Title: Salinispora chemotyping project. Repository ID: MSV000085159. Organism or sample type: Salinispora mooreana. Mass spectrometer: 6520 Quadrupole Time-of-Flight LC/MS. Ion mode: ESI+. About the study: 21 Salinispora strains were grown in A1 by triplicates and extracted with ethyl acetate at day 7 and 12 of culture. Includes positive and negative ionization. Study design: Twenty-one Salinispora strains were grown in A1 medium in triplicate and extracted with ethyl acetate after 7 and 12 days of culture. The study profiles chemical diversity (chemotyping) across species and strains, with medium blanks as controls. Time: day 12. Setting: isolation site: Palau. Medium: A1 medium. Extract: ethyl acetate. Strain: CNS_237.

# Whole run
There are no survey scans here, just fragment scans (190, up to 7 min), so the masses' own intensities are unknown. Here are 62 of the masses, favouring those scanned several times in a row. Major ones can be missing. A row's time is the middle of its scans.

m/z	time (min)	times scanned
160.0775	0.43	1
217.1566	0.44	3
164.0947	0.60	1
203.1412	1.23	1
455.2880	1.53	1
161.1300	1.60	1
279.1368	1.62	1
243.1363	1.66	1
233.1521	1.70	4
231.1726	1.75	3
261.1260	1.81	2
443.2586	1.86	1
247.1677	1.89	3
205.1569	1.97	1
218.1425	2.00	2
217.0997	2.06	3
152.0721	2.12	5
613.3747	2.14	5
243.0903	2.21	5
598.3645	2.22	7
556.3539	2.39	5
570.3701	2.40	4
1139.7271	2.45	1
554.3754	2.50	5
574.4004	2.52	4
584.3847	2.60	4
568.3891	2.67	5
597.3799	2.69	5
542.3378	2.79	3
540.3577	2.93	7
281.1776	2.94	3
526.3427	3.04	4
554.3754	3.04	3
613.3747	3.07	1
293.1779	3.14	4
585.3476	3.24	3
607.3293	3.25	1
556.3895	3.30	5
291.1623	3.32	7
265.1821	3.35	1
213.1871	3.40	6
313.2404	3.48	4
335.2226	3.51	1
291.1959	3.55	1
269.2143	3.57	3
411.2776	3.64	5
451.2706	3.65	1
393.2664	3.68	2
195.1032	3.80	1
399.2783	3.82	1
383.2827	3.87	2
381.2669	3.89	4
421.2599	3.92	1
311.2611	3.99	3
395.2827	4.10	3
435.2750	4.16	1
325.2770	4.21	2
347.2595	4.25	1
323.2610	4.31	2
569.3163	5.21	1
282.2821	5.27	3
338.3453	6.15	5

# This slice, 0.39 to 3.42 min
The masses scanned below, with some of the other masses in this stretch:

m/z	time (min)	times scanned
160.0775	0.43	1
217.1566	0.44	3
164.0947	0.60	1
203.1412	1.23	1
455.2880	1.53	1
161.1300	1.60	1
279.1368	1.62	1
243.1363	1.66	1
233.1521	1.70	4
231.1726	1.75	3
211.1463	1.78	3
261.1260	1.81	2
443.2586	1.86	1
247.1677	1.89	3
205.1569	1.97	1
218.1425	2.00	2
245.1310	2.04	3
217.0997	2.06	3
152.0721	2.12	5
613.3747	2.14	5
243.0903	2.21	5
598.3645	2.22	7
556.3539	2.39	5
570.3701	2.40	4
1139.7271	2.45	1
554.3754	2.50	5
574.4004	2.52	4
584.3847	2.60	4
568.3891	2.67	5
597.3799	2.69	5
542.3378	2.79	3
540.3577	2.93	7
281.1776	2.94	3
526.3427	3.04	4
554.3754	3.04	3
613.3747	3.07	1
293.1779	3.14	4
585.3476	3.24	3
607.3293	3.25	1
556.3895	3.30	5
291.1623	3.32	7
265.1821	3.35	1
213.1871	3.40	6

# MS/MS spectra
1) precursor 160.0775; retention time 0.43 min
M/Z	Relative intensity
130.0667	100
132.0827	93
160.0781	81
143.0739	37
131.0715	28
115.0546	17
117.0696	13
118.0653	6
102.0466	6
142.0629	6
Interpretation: Losses from the precursor: CO to 132.0827, CH2O to 130.0667, CH3NO to 115.0546. By mass alone: 118.0653 C8H8N+, 115.0546 C9H7+.

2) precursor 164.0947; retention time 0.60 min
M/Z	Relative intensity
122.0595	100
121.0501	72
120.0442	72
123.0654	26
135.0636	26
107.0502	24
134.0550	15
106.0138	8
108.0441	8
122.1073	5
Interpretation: [M+H]+ of C7H9N5; a weak lead is 6-dimethylaminopurine, CN(C)c1ncnc2nc[nH]c12 or something close to it. This scan alone may not settle the call.
Candidates for C7H9N5 [M+H]+, with the chance of each:
  6-dimethylaminopurine, CN(C)c1ncnc2nc[nH]c12, p=48%
  none of these, p=52%
Peak formulas, by exact mass:
  122.0595 C5H6N4+•
  121.0501 C5H5N4+ (loss of C2H5N)

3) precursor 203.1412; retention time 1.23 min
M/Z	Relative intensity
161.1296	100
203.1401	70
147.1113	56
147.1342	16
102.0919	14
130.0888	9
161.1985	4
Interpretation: Losses from the precursor: C2H2O to 161.1296. By mass alone: 102.0919 C5H12NO+.

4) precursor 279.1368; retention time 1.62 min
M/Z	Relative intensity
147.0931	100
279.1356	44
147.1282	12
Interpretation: Tentative composition C14H19N2O4+. This scan alone may not settle the call.

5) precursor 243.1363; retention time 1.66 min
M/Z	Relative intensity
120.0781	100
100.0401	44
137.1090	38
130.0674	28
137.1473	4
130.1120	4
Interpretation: Ion C11H19N2O4+, likely [M+H]+ of C11H18N2O4; structure open. This scan alone may not settle the call.
Peak formulas, by exact mass:
  100.0401 C4H6NO2+ (loss of C7H13NO2)

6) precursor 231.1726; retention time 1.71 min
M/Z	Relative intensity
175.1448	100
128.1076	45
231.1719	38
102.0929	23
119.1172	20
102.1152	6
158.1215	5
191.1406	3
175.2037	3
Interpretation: By mass alone: 128.1076 C7H14NO+. Candidate ion formulas, none certain: C11H23N2O3+ 0.10.

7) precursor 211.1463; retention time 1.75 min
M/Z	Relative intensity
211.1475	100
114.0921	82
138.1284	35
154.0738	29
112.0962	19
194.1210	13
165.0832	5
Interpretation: By mass alone: 138.1284 C9H16N+, 114.0921 C6H12NO+.

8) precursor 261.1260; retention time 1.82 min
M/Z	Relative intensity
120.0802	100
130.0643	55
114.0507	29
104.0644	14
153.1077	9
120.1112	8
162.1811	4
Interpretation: Ion C14H17N2O3+, likely [M+H]+ of C14H16N2O3; structure open. This scan alone may not settle the call.
Candidates for C14H16N2O3 [M+H]+, with the chance of each:
  cyclo(Phe-4-Hyp), O=C1C(Cc2ccccc2)N=C(O)C2CC(O)CN12, p=9%
  cyclo(-L-Phe-D-6-Hyp), O=C1C(Cc2ccccc2)N=C(O)C2(O)CCCN12, p=4%
  none of these, p=87%
Peak formulas, by exact mass:
  130.0643 C9H8N+ (loss of C5H9NO3)
  120.0802 C8H10N+ (loss of C6H7NO3)

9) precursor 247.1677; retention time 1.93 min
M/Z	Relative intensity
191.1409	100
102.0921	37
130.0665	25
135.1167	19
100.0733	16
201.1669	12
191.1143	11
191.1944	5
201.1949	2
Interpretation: By mass alone: 135.1167 C10H15+, 102.0921 C5H12NO+.

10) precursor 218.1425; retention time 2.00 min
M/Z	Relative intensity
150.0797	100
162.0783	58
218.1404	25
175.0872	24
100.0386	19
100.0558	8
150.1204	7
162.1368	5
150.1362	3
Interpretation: Losses from the precursor: C4H8 to 162.0783, C5H8 to 150.0797.

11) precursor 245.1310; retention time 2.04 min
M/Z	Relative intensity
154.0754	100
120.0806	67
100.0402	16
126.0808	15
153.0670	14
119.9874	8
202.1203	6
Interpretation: The ion is C14H17N2O2+. This scan alone may not settle the call. Some main peaks are unassigned, so the spectrum may be mixed.

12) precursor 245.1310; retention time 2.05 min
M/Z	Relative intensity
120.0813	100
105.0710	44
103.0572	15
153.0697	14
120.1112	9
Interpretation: Ion C14H17N2O2+, likely [M+H]+ of C14H16N2O2; structure open.
Candidates, with the chance of each:
  cyclo(L-Phe-D-Pro), O=C1NC(Cc2ccccc2)C(=O)N2CCCC12 as [M+H]+, p=6%
  Prolylyphenylalanine, O=C(O)C(Cc1ccccc1)NC(=O)C1CCCN1 as [M+H-H2O]+, p=4%
  none of these, p=90%
Peak formulas, by exact mass:
  153.0697 C12H9+ (loss of C2H8N2O2)
  120.0813 C8H10N+ (loss of C6H7NO2)

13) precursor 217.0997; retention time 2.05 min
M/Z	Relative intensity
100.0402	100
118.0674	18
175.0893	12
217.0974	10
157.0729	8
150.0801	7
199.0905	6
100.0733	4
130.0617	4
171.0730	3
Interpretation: Losses from the precursor: C2H2O to 175.0893. Candidate ion formulas, none certain: C9H17N2O2S+ 0.59. If right, neutral C9H16N2O2S, [M+H]+. Assuming C9H17N2O2S+: assigned ions: 199.0905 C9H15N2OS+, 175.0893 C7H15N2OS+, 118.0674 C5H12NS+, 100.0402 C4H6NO2+.

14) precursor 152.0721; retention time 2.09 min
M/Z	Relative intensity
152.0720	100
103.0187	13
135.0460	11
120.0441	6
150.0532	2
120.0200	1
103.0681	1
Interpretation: Losses from the precursor: NH3 to 135.0460, CH4O to 120.0441.

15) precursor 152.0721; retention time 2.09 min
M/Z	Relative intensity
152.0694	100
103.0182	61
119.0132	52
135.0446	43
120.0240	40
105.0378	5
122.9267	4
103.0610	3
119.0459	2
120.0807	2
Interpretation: Tentative composition C8H10NO2+. This scan alone may not settle the call.
Peak formulas, by exact mass:
  152.0694 C8H10NO2+ precursor
  135.0446 C8H7O2+ (loss of NH3)

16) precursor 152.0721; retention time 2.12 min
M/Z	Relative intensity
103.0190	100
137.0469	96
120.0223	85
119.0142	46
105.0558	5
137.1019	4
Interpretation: Tentative composition C8H10NO2+. This scan alone may not settle the call.

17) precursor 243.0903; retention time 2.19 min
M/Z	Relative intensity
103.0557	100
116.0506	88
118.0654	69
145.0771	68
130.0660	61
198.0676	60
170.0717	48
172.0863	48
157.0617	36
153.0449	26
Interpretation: Tentatively lumichrome, Cc1cc2nc3[nH]c(=O)[nH]c(=O)c3nc2cc1C (C12H10N4O2, [M+H]+).

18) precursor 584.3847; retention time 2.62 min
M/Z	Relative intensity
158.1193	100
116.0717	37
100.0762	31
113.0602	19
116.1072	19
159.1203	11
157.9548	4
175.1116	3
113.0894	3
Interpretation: By mass alone: 113.0602 C6H9O2+, 100.0762 C5H10NO+.

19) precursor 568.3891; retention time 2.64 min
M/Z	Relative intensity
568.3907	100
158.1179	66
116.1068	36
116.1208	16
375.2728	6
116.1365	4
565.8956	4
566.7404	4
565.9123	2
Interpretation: By mass alone: 158.1179 C8H16NO2+. Candidate ion formulas, none certain: C31H54NO8+ 0.10.

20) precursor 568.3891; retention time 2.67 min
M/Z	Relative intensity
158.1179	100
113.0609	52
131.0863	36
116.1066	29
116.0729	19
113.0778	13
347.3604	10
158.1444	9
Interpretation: By mass alone: 158.1179 C8H16NO2+, 131.0863 C10H11+.

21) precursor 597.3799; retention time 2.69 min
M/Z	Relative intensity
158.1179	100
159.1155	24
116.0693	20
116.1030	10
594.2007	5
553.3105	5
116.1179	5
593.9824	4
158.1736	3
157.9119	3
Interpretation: By mass alone: 158.1179 C8H16NO2+, 116.1179 C5H14N3+, 116.0693 C5H10NO2+.

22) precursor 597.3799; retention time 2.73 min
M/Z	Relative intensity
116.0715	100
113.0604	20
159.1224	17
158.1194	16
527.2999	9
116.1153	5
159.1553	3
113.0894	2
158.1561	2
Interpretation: By mass alone: 116.0715 C5H10NO2+, 113.0604 C6H9O2+.

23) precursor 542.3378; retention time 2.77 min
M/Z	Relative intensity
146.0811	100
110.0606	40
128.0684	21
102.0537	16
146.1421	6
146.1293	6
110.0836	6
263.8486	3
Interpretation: By mass alone: 146.1293 C6H16N3O+, 146.0811 C6H12NO3+, 110.0606 C6H8NO+, 102.0537 C4H8NO2+.

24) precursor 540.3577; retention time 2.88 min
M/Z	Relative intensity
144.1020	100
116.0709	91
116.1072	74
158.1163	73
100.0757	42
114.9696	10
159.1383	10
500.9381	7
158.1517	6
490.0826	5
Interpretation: By mass alone: 159.1383 C9H19O2+, 116.0709 C5H10NO2+. Candidate ion formulas, none certain: C26H56NO6P2+ 0.32.

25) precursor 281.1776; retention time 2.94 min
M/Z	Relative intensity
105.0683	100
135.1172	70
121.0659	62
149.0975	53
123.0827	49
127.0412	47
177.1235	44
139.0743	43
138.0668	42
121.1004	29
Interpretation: Losses from the precursor: C6H10O4 to 135.1172. By mass alone: 135.1172 C10H15+.

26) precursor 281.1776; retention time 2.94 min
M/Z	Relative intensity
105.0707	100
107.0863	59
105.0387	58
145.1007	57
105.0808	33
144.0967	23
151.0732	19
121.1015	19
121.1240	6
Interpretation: By mass alone: 145.1007 C11H13+, 121.1015 C9H13+, 107.0863 C8H11+, 105.0707 C8H9+.

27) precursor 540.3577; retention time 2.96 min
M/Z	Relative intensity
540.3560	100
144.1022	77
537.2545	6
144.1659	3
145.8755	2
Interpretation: By mass alone: 144.1022 C7H14NO2+. Candidate ion formulas, none certain: C26H56NO6P2+ 0.11.

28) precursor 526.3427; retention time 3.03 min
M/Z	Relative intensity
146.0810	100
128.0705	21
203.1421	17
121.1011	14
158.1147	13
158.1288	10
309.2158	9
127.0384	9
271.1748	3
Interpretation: By mass alone: 146.0810 C6H12NO3+, 121.1011 C9H13+.

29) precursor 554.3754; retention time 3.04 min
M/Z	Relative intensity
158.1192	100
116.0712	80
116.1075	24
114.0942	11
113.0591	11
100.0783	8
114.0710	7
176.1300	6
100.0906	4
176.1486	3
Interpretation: By mass alone: 116.1075 C6H14NO+, 116.0712 C5H10NO2+.

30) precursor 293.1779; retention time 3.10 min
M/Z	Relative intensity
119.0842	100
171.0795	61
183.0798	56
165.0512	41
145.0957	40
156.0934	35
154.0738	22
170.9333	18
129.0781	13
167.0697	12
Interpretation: Tentative composition C17H25O4+. This scan alone may not settle the call. Some main peaks are unassigned, so the spectrum may be mixed.

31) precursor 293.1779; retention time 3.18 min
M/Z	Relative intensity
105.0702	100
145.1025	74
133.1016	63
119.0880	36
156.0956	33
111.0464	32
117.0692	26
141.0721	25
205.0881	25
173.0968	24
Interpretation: Tentative composition C17H25O4+. This scan alone may not settle the call.

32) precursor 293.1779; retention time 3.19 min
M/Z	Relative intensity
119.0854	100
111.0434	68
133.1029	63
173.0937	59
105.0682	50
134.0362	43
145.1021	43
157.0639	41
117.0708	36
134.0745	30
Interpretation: Tentative composition C17H25O4+. This scan alone may not settle the call.

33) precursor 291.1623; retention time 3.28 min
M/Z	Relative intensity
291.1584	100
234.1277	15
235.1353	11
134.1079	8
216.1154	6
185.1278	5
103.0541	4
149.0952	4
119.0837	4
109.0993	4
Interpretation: Tentative composition C17H23O4+. This scan alone may not settle the call.

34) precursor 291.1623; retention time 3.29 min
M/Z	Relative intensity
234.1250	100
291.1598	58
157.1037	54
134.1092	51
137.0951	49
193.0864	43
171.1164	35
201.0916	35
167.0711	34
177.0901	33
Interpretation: Tentative composition C17H23O4+. This scan alone may not settle the call.
Peak formulas, by exact mass:
  291.1598 C17H23O4+ precursor
  234.1250 C14H18O3+•
  201.0916 C13H13O2+ (loss of C4H10O2)
  193.0864 C11H13O3+ (loss of C6H10O)
  177.0901 C11H13O2+ (loss of C6H10O2)
  171.1164 C13H15+ (loss of C4H8O4)
  167.0711 C9H11O3+ (loss of C8H12O)
  137.0951 C9H13O+ (loss of C8H10O3)
  134.1092 C10H14+•

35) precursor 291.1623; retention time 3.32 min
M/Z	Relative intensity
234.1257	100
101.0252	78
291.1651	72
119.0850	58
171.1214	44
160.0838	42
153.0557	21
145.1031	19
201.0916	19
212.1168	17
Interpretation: Losses from the precursor: C6H10O4 to 145.1031. By mass alone: 119.0850 C9H11+. Candidate ion formulas, none certain: C18H19N4+ 0.17.

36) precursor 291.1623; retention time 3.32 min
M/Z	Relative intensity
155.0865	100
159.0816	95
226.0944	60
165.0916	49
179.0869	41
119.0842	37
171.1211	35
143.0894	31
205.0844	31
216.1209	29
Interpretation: Tentative composition C17H23O4+. This scan alone may not settle the call.

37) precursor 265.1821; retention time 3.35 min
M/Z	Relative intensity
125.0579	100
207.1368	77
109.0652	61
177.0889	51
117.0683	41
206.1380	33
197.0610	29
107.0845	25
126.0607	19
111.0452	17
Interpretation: Tentative composition C16H25O3+. This scan alone may not settle the call. Some main peaks are unassigned, so the spectrum may be mixed.

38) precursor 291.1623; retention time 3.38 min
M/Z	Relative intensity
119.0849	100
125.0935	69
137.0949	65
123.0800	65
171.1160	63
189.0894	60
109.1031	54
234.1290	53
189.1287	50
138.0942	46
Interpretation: Tentative composition C17H23O4+. This scan alone may not settle the call. Some main peaks are unassigned, so the spectrum may be mixed.

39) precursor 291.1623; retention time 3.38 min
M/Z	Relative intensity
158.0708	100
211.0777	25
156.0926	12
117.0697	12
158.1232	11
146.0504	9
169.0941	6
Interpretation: Tentative composition C17H23O4+. This scan alone may not settle the call. Some main peaks are unassigned, so the spectrum may be mixed.

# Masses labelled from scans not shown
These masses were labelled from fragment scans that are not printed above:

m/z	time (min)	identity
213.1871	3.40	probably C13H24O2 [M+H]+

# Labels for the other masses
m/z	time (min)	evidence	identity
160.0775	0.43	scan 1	unknown
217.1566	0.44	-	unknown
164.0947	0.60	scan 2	tentatively 6-dimethylaminopurine or an isomer, C7H9N5 [M+H]+
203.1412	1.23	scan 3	unknown
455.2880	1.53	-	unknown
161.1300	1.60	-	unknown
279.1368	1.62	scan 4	tentatively C14H19N2O4+
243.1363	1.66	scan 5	probably C11H18N2O4 [M+H]+
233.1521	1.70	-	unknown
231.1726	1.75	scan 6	unknown
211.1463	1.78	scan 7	unknown
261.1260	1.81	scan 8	probably C14H16N2O3 [M+H]+
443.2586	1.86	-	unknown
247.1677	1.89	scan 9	unknown
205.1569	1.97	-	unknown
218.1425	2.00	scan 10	unknown
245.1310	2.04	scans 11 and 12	probably C14H16N2O2 [M+H]+
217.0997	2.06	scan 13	unknown
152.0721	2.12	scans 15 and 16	tentatively C8H10NO2+
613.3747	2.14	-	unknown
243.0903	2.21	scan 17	tentatively lumichrome, C12H10N4O2 [M+H]+
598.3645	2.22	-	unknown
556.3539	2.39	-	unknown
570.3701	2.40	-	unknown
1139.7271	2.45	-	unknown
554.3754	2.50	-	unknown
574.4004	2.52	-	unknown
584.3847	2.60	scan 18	unknown
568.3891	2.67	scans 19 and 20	unknown
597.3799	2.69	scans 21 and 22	unknown
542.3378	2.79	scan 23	unknown
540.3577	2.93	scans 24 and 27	unknown
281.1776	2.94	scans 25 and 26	unknown
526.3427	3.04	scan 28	unknown
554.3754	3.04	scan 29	unknown
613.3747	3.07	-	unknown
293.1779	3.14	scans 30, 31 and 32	tentatively C17H25O4+ (the spectrum may be mixed)
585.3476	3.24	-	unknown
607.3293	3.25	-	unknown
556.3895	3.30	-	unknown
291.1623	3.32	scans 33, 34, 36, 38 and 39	tentatively C17H23O4+
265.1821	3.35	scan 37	tentatively C16H25O3+ (the spectrum may be mixed)